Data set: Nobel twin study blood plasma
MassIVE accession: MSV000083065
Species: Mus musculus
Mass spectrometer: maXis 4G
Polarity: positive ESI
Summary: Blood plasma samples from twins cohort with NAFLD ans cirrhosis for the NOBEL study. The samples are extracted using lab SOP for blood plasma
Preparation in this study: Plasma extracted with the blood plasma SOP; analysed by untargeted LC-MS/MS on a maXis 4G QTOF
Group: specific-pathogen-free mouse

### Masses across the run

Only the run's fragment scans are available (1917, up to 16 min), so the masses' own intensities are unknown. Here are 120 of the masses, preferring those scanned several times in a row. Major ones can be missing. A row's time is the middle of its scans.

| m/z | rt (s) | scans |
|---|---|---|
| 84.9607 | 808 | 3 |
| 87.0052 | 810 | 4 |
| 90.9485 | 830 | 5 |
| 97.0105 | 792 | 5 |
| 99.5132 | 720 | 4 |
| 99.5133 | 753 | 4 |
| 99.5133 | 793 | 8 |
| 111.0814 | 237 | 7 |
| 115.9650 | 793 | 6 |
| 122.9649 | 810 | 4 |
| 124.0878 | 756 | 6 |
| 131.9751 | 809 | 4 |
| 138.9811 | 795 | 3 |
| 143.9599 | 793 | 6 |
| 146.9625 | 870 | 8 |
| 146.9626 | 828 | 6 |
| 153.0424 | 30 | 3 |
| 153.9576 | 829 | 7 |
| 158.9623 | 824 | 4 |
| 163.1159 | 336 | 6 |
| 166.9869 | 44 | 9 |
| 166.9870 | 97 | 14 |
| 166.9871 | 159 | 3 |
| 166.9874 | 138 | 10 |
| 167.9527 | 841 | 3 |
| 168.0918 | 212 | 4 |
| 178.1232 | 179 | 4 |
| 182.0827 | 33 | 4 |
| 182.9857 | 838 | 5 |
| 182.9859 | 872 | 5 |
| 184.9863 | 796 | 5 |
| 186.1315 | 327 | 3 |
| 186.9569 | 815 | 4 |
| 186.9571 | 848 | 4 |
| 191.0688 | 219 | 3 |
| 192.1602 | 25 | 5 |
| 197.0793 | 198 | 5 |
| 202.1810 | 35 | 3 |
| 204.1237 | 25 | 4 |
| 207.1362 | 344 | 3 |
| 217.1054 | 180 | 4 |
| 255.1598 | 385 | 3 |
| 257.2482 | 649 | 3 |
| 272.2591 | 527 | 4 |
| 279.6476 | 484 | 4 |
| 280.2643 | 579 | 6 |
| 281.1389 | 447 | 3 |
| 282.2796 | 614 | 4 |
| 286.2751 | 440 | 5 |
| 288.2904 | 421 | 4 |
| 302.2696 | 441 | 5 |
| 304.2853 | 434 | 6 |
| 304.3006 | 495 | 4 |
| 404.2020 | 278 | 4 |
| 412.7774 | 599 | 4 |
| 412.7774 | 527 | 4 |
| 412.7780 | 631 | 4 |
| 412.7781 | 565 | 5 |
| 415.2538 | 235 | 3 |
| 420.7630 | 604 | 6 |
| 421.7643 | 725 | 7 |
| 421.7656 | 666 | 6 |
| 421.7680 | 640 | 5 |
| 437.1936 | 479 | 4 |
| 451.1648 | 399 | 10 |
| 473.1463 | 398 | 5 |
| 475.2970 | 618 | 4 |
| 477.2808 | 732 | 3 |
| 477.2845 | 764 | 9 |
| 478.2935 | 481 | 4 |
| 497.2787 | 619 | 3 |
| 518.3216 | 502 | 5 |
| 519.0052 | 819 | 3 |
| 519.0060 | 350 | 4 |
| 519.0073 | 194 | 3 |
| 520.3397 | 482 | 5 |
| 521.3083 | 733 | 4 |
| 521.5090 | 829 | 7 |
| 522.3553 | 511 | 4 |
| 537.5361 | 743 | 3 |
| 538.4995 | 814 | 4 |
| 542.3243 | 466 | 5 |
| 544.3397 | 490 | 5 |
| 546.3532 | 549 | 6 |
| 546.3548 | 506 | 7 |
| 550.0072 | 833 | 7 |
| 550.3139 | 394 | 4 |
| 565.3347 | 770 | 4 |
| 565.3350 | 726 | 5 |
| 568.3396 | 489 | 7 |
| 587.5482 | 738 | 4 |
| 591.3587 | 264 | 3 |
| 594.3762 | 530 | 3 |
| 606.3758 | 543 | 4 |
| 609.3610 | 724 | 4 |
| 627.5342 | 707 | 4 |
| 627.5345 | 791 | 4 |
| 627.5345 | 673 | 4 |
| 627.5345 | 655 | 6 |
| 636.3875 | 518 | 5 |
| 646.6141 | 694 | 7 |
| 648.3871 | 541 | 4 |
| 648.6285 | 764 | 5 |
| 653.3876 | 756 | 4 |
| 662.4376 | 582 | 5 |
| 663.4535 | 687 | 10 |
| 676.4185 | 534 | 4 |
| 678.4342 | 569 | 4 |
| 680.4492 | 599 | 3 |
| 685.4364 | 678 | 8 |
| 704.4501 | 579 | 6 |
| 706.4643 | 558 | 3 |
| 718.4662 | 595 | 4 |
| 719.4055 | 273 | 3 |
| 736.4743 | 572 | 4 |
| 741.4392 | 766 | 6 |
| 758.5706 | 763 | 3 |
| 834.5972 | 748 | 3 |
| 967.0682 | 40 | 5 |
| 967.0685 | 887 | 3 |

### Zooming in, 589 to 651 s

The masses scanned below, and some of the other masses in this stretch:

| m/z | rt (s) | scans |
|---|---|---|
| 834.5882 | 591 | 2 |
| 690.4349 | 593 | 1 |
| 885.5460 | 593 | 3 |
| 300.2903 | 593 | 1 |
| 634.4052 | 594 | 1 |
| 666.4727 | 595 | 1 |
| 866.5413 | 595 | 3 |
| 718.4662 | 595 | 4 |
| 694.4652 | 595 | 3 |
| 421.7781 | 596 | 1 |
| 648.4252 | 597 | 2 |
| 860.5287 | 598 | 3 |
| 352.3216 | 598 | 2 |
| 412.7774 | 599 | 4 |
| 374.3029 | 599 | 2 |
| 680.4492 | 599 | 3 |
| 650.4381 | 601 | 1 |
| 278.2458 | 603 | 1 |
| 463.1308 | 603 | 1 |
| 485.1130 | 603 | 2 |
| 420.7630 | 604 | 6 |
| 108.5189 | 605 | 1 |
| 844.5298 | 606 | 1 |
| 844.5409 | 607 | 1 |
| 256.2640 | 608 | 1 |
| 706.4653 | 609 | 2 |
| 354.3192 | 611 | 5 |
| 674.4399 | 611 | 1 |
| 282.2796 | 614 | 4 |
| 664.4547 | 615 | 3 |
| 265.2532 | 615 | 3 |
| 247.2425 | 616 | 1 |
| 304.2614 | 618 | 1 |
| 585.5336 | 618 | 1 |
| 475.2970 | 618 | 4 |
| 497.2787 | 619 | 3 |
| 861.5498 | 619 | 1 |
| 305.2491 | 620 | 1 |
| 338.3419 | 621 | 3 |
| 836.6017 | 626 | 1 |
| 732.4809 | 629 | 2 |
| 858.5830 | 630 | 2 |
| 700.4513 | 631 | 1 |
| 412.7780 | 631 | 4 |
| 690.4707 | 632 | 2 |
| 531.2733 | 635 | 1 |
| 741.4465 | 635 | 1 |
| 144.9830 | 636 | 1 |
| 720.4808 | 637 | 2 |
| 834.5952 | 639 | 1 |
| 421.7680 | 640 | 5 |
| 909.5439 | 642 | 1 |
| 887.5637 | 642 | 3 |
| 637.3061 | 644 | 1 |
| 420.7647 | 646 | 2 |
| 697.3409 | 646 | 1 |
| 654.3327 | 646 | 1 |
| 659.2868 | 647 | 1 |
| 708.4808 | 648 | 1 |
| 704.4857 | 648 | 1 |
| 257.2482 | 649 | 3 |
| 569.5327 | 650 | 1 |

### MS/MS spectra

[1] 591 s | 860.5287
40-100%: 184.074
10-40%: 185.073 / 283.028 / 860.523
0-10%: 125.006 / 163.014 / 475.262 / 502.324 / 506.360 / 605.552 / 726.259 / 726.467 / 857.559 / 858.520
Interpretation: Tentative composition C44H79NO13P+. Estimated probability 0.52.
Assigned peaks:
184.074 = C5H15NO4P+
605.552 = C39H73O4+

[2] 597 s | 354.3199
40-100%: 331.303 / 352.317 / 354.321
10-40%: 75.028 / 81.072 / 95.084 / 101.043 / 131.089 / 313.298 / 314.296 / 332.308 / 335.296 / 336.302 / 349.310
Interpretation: No confident formula. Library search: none.

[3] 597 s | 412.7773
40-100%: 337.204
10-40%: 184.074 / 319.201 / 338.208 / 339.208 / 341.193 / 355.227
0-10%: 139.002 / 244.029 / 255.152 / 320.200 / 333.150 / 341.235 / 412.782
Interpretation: No confident formula. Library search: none.

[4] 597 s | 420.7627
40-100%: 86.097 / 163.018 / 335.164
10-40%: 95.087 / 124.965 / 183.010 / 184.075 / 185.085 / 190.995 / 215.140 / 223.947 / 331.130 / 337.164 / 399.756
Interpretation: Low-mass fragments fit 95.087 C7H11+, 86.097 C5H12N+. No confident formula. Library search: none.

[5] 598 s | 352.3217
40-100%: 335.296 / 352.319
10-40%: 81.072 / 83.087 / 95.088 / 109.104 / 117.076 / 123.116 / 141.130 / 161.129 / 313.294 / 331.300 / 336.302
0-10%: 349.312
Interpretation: Composition C22H42NO2+; not identified further.

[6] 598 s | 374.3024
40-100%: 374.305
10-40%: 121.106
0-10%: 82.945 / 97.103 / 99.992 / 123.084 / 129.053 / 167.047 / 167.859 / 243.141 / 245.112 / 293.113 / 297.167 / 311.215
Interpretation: Composition C22H41NNaO2+; not identified further. This ion alone may not settle the call.

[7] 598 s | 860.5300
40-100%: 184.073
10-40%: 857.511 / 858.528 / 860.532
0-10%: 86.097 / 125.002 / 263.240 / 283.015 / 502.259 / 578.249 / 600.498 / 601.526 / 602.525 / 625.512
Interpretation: Tentative composition C44H79NO13P+. Estimated probability 0.57.
Assigned peaks:
263.240 = C18H31O+
502.259 = C24H41NO8P+
860.532 = C44H79NO13P+ (precursor)

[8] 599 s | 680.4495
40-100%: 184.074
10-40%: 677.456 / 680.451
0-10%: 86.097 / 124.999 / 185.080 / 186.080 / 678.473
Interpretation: Tentative composition C34H67NO10P+. This scan alone may not settle the call. Estimated probability 0.79.
Assigned peaks:
184.074 = C5H15NO4P+
680.451 = C34H67NO10P+ (precursor)

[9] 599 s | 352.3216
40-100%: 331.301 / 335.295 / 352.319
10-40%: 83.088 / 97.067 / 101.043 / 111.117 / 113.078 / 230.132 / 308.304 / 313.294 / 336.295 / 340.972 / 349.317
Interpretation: Low-mass fragments fit 111.117 C8H15+. No confident formula. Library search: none.

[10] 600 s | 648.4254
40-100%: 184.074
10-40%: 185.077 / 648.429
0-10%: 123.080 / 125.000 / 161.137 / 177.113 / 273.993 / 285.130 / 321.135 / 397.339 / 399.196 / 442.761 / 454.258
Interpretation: Tentative composition C33H63NO9P+. This scan alone may not settle the call. Estimated probability 0.70.
Assigned peaks:
125.000 = C2H6O4P+
184.074 = C5H15NO4P+
321.135 = C17H21O6+
454.258 = C20H41NO8P+
648.429 = C33H63NO9P+ (precursor)

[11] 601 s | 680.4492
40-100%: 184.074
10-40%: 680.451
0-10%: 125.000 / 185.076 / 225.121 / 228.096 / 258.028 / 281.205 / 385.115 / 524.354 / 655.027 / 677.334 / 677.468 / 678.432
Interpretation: Tentative composition C34H67NO10P+. This scan alone may not settle the call. Estimated probability 0.79.
Assigned peaks:
125.000 = C2H6O4P+
184.074 = C5H15NO4P+
680.451 = C34H67NO10P+ (precursor)

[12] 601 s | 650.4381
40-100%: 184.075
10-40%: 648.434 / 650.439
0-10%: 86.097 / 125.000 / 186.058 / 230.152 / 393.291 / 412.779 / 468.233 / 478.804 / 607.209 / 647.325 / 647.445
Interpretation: Probably PC 25:1;O, C33H64NO9P, as [M+H]+. Estimated probability 0.75.
Assigned peaks:
86.097 = C5H12N+
125.000 = C2H6O4P+
184.075 = C5H15NO4P+
650.439 = C33H65NO9P+ (precursor)

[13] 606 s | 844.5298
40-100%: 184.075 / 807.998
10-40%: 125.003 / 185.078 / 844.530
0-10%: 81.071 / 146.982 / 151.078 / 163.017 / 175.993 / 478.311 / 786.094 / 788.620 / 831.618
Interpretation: Low-mass fragments fit 81.071 C6H9+. No confident formula. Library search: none.

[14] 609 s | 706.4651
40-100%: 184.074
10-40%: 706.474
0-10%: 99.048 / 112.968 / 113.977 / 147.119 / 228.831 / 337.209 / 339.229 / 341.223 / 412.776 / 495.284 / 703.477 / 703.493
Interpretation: Ion C36H69NO10P+, likely [M+H]+ of C36H68NO10P; structure open. Estimated probability 0.78. Class: Glycerophospholipids.
Assigned peaks:
184.074 = C5H15NO4P+
706.474 = C36H69NO10P+ (precursor)

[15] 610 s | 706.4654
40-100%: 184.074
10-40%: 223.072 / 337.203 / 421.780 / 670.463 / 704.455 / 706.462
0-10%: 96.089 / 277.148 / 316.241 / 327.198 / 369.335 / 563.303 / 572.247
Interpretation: A weak lead: PC 28:2;O2, C36H68NO10P, [M+H]+. Estimated probability 0.52.
Assigned peaks:
184.074 = C5H15NO4P+
327.198 = C21H27O3+
337.203 = C19H29O5+
563.303 = C27H48O10P+
706.462 = C36H69NO10P+ (precursor)

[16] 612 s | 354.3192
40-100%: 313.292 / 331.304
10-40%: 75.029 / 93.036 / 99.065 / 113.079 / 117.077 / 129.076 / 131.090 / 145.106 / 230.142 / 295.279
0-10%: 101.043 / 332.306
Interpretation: No confident formula. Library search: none.

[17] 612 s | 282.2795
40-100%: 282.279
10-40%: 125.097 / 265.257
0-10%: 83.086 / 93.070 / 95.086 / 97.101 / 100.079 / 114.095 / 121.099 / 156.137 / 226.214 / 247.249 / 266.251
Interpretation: Composition C18H36NO+; not identified further.

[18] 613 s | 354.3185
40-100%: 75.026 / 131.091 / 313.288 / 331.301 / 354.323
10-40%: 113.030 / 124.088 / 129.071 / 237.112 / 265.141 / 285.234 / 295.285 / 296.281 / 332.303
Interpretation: Low-mass fragments fit 129.071 C10H9+. No confident formula. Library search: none.

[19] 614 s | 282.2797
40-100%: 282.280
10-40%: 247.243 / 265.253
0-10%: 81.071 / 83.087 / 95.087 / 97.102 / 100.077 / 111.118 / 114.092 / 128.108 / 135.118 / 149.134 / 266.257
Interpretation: A weak lead: FA 18:1 amide, C18H35NO, [M+H]+. Estimated probability 0.51.
Assigned peaks:
81.071 = C6H9+
83.087 = C6H11+
95.087 = C7H11+
97.102 = C7H13+
100.077 = C5H10NO+
111.118 = C8H15+
114.092 = C6H12NO+
128.108 = C7H14NO+
135.118 = C10H15+
149.134 = C11H17+
247.243 = C18H31+
265.253 = C18H33O+
282.280 = C18H36NO+ (precursor)

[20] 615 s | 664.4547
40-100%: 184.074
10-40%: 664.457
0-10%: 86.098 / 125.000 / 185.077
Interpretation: Ion C34H67NO9P+, likely [M+H]+ of C34H66NO9P; structure open. Estimated probability 0.82. Class: Glycerophospholipids.
Assigned peaks:
125.000 = C2H6O4P+
184.074 = C5H15NO4P+
664.457 = C34H67NO9P+ (precursor)

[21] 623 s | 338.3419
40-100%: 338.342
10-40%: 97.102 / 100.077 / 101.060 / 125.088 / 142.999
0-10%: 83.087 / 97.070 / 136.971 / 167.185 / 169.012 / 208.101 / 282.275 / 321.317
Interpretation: Tentative composition C22H44NO+.

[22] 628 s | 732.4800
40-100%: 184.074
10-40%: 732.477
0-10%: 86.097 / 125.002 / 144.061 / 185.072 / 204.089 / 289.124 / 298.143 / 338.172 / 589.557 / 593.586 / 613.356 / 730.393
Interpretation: Ion C38H71NO10P+, likely [M+H]+ of C38H70NO10P; structure open. Estimated probability 0.80. Class: Glycerophospholipids.
Assigned peaks:
184.074 = C5H15NO4P+

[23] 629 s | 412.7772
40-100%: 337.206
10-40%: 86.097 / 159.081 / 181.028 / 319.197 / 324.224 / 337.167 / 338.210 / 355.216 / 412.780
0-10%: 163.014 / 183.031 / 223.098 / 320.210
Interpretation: Low-mass fragments fit 86.097 C5H12N+. Possible markers: 86.097 (leucine or isoleucine immonium). No confident formula. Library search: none.

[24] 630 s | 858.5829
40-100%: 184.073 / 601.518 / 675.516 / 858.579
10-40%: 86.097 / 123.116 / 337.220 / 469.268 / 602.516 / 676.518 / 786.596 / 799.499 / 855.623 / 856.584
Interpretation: Tentative composition C46H85NO11P+. This scan alone may not settle the call.

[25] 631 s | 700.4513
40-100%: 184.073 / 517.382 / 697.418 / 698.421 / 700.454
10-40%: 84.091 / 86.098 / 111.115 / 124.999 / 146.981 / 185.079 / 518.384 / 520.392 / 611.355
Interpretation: Composition C35H68NNaO9P+; not identified further. This ion alone may not settle the call.

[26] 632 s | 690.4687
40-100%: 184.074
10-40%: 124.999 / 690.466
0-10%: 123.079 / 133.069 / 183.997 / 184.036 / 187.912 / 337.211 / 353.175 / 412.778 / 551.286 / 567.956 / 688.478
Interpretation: Probably PS 30:0, C36H70NO10P, as [M+H-H2O]+. Estimated probability 0.75.
Assigned peaks:
184.074 = C5H15NO4P+

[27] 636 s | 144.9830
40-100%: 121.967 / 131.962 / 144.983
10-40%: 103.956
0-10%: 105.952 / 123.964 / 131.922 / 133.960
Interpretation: Reads as inorganic or metal-containing ion. Estimated probability 0.80.

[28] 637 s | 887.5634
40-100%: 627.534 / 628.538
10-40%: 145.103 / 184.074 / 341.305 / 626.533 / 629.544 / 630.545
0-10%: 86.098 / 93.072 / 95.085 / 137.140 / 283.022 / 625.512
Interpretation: Composition C47H84O13P+; not identified further. Estimated probability 0.99. Class: Glycerophospholipids.
Assigned peaks:
95.085 = C7H11+
283.022 = C8H12O9P+
341.305 = C21H41O3+
626.533 = C41H70O4+•

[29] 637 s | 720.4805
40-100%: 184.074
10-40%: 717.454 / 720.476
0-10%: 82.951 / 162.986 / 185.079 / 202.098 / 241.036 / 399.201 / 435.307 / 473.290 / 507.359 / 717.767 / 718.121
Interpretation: Ion C37H71NO10P+, likely [M+H]+ of C37H70NO10P; structure open. Estimated probability 0.75. Class: Glycerophospholipids.
Assigned peaks:
184.074 = C5H15NO4P+
241.036 = C10H9O7+
473.290 = C21H46O9P+

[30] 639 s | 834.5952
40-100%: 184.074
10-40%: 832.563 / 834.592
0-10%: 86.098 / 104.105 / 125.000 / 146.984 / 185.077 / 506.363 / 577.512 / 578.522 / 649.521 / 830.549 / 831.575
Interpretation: A weak lead: PC 40:7, C48H82NO8P, [M+H]+. The selected precursor is its M+2 isotope peak. Estimated probability 0.65.

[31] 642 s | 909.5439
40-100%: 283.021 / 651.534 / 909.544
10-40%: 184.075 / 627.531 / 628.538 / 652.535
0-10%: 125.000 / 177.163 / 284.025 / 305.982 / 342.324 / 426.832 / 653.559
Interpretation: No confident formula. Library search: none.

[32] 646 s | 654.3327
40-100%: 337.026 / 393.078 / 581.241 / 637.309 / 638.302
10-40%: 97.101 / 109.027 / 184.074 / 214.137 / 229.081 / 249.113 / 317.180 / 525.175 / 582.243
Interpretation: Tentative composition C33H54NO8P2+. The call may need more than this one scan. Estimated probability 0.66.
Assigned peaks:
97.101 = C7H13+
184.074 = C5H15NO4P+
249.113 = C14H17O4+
337.026 = C11H15O8P2+
637.309 = C33H51O8P2+
638.302 = C32H50NO8P2+

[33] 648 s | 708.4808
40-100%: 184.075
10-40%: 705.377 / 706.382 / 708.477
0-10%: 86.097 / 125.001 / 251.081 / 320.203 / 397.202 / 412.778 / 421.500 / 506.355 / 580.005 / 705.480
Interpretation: Tentative composition C36H71NO10P+. Estimated probability 0.80. Class: Glycerophospholipids.
Assigned peaks:
86.097 = C5H12N+
184.075 = C5H15NO4P+
708.477 = C36H71NO10P+ (precursor)

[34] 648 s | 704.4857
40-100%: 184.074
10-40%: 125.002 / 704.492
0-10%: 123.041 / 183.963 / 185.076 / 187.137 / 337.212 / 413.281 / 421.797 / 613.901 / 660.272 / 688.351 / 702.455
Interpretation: Tentative composition C37H71NO9P+. Estimated probability 0.75. Class: Glycerophospholipids.
Assigned peaks:
184.074 = C5H15NO4P+
704.492 = C37H71NO9P+ (precursor)

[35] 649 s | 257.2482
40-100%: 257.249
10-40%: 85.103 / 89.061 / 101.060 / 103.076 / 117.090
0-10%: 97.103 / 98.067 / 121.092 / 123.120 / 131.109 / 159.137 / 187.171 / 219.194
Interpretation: Composition C16H33O2+; not identified further.

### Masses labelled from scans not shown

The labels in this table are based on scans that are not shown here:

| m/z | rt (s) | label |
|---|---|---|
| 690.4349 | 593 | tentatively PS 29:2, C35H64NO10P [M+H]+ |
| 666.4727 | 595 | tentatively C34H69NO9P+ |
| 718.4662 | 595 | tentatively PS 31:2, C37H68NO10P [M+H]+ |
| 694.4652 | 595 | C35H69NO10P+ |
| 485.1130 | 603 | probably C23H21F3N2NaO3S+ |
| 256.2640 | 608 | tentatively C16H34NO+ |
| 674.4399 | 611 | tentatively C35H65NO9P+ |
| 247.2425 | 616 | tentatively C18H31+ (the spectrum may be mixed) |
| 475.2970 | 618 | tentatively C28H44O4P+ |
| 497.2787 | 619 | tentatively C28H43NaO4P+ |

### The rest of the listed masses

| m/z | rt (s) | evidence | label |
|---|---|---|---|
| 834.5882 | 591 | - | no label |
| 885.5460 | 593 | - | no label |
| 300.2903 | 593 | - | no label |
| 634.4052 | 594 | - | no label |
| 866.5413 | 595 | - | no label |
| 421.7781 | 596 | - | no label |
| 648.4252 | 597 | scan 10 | tentatively C33H63NO9P+ |
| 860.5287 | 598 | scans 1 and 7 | tentatively C44H79NO13P+ |
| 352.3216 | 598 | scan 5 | probably C22H42NO2+ |
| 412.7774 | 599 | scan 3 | no label |
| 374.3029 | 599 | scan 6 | probably C22H41NNaO2+ |
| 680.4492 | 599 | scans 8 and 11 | tentatively C34H67NO10P+ |
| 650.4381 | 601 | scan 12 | likely PC 25:1;O, C33H64NO9P [M+H]+ |
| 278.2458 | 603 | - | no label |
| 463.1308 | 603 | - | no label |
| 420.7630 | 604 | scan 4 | no label |
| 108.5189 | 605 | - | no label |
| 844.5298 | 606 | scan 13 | no label |
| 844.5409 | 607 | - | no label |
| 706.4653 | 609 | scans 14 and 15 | tentatively PC 28:2;O2, C36H68NO10P [M+H]+ |
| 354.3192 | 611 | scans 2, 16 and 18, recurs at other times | no label (perhaps background, or a peak's tail) |
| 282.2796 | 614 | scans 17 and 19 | tentatively FA 18:1 amide, C18H35NO [M+H]+, usually a lab contaminant |
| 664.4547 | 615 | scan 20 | probably C34H66NO9P [M+H]+ |
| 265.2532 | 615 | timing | probably [M+H-NH3]+ of the molecule that gives 282.2796 (tentatively FA 18:1 amide), usually a lab contaminant |
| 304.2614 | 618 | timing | probably [M+Na]+ of the molecule that gives 282.2796 (tentatively FA 18:1 amide), usually a lab contaminant |
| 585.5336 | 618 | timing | probably [2M+Na]+ of the molecule that gives 282.2796 (tentatively FA 18:1 amide), usually a lab contaminant |
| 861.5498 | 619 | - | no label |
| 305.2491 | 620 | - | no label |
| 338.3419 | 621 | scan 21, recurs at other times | tentatively C22H44NO+ (perhaps background, or a peak's tail) |
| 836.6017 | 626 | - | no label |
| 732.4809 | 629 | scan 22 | probably C38H70NO10P [M+H]+ |
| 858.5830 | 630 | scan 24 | tentatively C46H85NO11P+ |
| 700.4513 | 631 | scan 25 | probably C35H68NNaO9P+ |
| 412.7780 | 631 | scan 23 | no label |
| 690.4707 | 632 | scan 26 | likely PS 30:0, C36H70NO10P [M+H-H2O]+ |
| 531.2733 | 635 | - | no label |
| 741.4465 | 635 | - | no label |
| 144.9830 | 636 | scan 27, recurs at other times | probably an inorganic or metal-containing ion (perhaps background, or a peak's tail) |
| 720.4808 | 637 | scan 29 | probably C37H70NO10P [M+H]+ |
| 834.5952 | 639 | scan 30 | perhaps an isotope peak of C48H83NO8P+ |
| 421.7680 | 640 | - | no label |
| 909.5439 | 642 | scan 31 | no label |
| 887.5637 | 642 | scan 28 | C47H84O13P+ |
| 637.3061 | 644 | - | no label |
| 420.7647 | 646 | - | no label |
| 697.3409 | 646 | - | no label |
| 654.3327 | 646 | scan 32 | tentatively C33H54NO8P2+ |
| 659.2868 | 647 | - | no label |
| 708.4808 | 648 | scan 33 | tentatively C36H71NO10P+ |
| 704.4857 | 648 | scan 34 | tentatively C37H71NO9P+ |
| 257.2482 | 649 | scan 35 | probably C16H33O2+ |
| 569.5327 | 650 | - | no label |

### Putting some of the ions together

- At 614 s, 4 masses probably come from one molecule, tentatively FA 18:1 amide (C18H35NO), usually a lab contaminant: 282.2796 [M+H]+, 304.2614 [M+Na]+, 585.5336 [2M+Na]+ and 265.2532 [M+H-NH3]+.